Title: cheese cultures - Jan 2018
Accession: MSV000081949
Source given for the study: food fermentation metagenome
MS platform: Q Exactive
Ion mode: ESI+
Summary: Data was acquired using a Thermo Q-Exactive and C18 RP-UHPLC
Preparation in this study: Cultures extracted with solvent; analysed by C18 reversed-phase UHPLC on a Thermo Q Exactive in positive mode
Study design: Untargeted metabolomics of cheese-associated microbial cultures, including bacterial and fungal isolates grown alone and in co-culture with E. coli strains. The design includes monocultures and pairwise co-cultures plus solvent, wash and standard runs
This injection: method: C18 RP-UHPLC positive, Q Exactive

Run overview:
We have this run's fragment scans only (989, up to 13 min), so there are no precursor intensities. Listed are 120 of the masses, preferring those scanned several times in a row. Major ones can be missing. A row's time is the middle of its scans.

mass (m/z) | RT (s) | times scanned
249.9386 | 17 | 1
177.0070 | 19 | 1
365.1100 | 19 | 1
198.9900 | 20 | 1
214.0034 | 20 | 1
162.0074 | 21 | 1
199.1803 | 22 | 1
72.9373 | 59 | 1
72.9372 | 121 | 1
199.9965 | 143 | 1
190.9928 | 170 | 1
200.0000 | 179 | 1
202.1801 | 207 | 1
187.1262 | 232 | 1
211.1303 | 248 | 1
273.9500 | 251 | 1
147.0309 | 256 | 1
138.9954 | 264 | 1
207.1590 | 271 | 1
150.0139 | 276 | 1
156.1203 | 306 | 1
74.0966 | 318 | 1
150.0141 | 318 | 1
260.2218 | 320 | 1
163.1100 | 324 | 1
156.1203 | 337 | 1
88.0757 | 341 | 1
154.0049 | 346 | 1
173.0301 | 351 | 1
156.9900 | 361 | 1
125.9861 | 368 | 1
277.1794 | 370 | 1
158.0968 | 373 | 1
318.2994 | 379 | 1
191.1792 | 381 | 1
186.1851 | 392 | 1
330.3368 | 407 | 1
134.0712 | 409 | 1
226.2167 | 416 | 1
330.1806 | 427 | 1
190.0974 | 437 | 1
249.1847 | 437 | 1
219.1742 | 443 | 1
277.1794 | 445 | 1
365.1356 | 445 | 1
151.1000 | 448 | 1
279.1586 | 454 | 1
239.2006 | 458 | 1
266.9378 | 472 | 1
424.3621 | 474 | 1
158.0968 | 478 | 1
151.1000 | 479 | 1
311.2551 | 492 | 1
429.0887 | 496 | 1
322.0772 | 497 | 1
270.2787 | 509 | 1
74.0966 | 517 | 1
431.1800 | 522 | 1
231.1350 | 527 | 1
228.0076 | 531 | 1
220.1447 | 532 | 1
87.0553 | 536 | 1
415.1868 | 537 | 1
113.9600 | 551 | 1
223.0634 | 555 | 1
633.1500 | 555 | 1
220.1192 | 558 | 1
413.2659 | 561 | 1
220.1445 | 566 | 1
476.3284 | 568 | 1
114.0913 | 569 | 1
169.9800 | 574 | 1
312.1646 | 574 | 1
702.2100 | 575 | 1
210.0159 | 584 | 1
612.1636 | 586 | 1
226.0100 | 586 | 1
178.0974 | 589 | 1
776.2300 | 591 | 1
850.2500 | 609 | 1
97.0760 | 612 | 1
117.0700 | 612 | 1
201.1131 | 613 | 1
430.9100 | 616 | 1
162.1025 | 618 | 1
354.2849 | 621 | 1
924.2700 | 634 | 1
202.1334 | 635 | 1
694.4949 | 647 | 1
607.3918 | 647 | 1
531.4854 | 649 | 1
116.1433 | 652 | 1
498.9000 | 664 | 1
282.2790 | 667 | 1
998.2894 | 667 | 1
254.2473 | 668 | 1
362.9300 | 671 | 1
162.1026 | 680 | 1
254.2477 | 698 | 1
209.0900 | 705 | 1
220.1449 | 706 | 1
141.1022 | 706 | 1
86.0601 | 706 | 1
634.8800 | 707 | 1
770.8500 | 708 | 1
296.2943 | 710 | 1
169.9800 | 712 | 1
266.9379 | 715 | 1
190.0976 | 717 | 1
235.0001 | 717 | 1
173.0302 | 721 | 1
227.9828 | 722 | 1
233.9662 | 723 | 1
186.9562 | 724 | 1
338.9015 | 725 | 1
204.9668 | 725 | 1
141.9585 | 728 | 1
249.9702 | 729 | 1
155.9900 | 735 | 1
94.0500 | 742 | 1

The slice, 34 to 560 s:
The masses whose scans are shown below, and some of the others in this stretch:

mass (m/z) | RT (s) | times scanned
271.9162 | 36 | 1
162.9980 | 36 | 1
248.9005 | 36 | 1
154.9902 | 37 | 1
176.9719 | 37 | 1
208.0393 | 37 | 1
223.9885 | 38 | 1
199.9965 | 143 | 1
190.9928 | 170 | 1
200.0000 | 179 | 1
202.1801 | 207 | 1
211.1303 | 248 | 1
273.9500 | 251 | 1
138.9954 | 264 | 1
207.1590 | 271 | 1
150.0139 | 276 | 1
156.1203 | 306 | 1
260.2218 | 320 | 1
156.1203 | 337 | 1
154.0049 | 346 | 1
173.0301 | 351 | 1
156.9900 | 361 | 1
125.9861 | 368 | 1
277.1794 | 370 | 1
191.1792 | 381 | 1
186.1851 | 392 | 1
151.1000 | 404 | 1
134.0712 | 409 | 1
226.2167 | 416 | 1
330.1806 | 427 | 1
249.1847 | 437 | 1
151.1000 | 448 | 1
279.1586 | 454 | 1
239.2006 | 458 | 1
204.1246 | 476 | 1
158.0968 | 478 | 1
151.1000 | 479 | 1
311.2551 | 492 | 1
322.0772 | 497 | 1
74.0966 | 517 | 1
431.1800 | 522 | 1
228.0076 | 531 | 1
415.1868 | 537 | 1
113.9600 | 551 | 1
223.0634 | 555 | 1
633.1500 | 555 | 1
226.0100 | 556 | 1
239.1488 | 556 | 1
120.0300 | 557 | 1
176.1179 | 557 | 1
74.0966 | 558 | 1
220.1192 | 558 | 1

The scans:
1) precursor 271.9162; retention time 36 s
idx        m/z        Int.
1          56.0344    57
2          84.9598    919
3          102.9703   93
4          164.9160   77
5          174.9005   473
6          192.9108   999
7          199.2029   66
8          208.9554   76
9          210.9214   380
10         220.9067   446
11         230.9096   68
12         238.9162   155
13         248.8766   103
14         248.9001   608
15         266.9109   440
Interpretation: Reads as inorganic or metal-containing ion.

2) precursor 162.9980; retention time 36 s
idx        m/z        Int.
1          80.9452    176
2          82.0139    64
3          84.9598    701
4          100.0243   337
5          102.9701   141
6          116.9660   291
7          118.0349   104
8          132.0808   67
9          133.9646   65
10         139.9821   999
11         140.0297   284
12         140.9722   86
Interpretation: Reads as inorganic or metal-containing ion.

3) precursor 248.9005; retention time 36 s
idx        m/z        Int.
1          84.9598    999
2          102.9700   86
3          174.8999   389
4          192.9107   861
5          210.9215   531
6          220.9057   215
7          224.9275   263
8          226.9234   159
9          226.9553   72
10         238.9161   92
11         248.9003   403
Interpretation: Reads as inorganic or metal-containing ion.

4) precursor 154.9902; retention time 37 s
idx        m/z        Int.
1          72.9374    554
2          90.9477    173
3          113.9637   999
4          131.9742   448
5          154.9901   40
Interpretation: Reads as inorganic or metal-containing ion.

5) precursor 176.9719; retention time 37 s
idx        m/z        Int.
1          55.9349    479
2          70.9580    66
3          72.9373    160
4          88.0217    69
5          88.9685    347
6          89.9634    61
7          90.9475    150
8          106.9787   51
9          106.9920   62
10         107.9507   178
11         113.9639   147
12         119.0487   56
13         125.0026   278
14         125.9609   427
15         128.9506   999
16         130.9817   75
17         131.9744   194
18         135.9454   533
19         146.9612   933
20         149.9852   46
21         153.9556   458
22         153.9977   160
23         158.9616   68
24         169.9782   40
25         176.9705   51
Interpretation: Reads as inorganic or metal-containing ion.

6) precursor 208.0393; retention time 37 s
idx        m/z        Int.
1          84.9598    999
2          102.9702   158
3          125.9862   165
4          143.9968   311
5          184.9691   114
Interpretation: Reads as inorganic or metal-containing ion.

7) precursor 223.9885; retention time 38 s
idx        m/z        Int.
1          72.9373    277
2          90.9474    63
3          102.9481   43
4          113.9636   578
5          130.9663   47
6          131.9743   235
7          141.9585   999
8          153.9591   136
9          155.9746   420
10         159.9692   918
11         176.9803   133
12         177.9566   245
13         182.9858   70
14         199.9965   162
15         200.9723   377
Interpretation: Reads as inorganic or metal-containing ion.

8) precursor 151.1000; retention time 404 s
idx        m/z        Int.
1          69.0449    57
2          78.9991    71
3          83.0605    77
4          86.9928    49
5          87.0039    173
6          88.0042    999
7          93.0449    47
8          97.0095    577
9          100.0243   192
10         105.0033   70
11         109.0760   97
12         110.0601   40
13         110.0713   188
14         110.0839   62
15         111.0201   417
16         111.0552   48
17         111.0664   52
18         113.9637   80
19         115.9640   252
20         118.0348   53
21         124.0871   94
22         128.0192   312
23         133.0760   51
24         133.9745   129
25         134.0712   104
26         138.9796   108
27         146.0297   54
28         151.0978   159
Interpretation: No confident match or formula.

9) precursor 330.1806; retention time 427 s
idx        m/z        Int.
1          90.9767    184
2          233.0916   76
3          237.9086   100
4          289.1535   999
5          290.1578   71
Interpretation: Candidate ion formulas, none certain: C18H24N3O3+ 0.09.

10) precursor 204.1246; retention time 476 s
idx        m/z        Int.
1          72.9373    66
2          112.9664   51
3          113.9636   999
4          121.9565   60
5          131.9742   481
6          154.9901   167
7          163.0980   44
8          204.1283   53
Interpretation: Tentative composition C10H14N5+. This spectrum alone may not be enough to confirm it. Some main peaks are unassigned, so the spectrum may be mixed.

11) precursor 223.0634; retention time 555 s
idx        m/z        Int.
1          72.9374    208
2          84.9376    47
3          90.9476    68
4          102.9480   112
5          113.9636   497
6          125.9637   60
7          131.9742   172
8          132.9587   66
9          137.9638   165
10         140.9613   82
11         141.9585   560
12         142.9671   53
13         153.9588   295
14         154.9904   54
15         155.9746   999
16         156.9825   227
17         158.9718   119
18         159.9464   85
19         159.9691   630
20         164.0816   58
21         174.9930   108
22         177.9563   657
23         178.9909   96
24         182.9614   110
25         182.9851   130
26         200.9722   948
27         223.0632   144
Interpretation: Reads as inorganic or metal-containing ion.

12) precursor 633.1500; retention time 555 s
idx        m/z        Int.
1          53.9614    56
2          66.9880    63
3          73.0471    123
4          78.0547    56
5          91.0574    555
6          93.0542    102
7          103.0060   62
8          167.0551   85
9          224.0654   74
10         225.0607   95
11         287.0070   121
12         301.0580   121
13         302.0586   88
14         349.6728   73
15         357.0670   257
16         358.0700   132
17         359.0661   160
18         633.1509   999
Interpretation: No annotation.

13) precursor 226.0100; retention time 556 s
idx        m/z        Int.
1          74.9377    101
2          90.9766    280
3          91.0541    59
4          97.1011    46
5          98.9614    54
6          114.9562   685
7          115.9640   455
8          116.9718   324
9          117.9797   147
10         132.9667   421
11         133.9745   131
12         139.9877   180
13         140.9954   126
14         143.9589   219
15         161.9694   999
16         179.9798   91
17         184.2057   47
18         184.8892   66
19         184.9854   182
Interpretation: Reads as inorganic or metal-containing ion.

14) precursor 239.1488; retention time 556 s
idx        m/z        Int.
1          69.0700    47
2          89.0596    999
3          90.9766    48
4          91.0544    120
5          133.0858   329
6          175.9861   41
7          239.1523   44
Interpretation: Tentatively pentaethylene glycol, OCCOCCOCCOCCOCCO (C10H22O6, [M+H]+). Class: Organooxygen compounds.
Possible structures for C10H22O6 [M+H]+ (probability):
  pentaethylene glycol, OCCOCCOCCOCCOCCO, p=0.65
  none of these, p=0.35
Peak formulas, by exact mass:
  m/z 133.0858 C6H13O3+
  m/z 91.0544 C7H7+
  m/z 89.0596 C4H9O2+
  m/z 69.0700 C5H9+

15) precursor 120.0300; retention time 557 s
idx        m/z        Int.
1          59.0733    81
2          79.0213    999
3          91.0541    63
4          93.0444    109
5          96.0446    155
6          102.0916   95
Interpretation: No confident match or formula.

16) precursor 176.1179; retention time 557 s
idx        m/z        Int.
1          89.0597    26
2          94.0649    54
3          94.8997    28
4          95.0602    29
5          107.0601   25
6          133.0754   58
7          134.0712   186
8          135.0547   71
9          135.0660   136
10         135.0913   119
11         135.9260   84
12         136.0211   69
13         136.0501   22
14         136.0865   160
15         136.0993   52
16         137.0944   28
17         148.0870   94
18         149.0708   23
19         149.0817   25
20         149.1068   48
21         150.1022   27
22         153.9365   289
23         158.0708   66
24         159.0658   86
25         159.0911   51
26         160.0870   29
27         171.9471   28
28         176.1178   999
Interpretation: Tentative composition C10H14N3+.
Peak formulas, by exact mass:
  m/z 176.1178 C10H14N3+ precursor
  m/z 160.0870 C9H10N3+ (loss of CH4)
  m/z 159.0911 C10H11N2+ (loss of NH3)
  m/z 150.1022 C8H12N3+ (loss of C2H2)
  m/z 149.1068 C9H13N2+ (loss of HCN)
  m/z 148.0870 C8H10N3+ (loss of C2H4)
  m/z 136.0993 C8H12N2+•
  m/z 136.0865 C7H10N3+ (loss of C3H4)
  m/z 135.0913 C8H11N2+ (loss of C2H3N)
  m/z 134.0712 C7H8N3+ (loss of C3H6)
  m/z 133.0754 C8H9N2+ (loss of C2H5N)
  m/z 107.0601 C6H7N2+ (loss of C4H7N)
  m/z 95.0602 C5H7N2+ (loss of C5H7N)
  m/z 94.0649 C6H8N+ (loss of C4H6N2)

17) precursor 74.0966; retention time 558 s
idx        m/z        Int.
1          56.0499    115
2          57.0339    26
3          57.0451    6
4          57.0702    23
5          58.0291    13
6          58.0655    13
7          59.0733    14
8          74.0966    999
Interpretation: C4H12N+; most likely C4H11N as [M+H]+. No structure assigned.

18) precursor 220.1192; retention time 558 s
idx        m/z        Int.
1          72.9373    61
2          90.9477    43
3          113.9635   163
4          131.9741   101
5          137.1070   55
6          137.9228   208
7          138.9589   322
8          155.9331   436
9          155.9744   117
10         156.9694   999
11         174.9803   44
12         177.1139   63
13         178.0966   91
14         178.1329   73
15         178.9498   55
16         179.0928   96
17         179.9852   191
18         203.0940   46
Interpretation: Tentative composition C10H14N5O+. This spectrum alone may not be enough to confirm it. Some main peaks are unassigned, so the spectrum may be mixed.

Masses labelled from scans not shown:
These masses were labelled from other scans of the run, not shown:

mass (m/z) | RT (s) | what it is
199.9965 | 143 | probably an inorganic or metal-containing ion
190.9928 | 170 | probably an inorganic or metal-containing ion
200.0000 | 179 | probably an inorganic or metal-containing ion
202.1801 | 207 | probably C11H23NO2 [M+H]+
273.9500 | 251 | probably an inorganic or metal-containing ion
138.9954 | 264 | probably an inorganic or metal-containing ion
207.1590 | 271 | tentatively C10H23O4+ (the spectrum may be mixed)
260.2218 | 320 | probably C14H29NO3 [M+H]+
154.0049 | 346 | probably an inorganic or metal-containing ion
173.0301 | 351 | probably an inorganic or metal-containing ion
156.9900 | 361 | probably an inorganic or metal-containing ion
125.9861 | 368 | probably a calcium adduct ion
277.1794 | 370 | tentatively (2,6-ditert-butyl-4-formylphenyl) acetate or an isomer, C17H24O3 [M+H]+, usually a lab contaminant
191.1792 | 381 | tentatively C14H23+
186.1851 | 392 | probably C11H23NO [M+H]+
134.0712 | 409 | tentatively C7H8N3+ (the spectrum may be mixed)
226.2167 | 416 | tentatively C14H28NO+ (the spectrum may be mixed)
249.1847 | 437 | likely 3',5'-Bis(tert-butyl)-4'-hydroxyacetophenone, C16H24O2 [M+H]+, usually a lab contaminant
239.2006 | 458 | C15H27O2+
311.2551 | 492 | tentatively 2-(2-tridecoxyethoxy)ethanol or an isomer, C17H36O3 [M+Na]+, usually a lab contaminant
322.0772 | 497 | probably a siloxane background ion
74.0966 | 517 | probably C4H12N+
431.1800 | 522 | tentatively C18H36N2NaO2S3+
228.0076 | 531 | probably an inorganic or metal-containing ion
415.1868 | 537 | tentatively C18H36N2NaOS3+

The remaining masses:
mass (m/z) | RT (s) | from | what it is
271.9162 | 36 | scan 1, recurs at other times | probably an inorganic or metal-containing ion (perhaps background, or a peak's tail)
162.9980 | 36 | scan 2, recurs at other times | probably an inorganic or metal-containing ion (perhaps background, or a peak's tail)
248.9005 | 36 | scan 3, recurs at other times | probably an inorganic or metal-containing ion (perhaps background, or a peak's tail)
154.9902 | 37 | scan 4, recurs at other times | probably an inorganic or metal-containing ion (perhaps background, or a peak's tail)
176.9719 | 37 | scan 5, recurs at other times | probably an inorganic or metal-containing ion (perhaps background, or a peak's tail)
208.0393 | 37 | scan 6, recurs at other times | probably an inorganic or metal-containing ion (perhaps background, or a peak's tail)
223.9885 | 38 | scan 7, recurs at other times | probably an inorganic or metal-containing ion (perhaps background, or a peak's tail)
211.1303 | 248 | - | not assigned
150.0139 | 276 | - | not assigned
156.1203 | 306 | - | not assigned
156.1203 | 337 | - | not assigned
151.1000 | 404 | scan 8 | not assigned
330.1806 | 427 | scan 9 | not assigned
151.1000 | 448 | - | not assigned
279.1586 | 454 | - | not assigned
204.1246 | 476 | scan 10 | tentatively C10H14N5+ (the spectrum may be mixed)
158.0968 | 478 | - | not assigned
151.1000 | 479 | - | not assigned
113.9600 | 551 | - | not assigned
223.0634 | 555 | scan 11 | probably an inorganic or metal-containing ion
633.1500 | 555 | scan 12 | not assigned
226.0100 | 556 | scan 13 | probably an inorganic or metal-containing ion
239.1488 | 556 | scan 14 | tentatively pentaethylene glycol, C10H22O6 [M+H]+, usually a lab contaminant
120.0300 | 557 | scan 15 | not assigned
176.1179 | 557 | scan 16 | tentatively C10H14N3+
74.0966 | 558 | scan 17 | probably C4H11N [M+H]+
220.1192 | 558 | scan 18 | tentatively C10H14N5O+ (the spectrum may be mixed)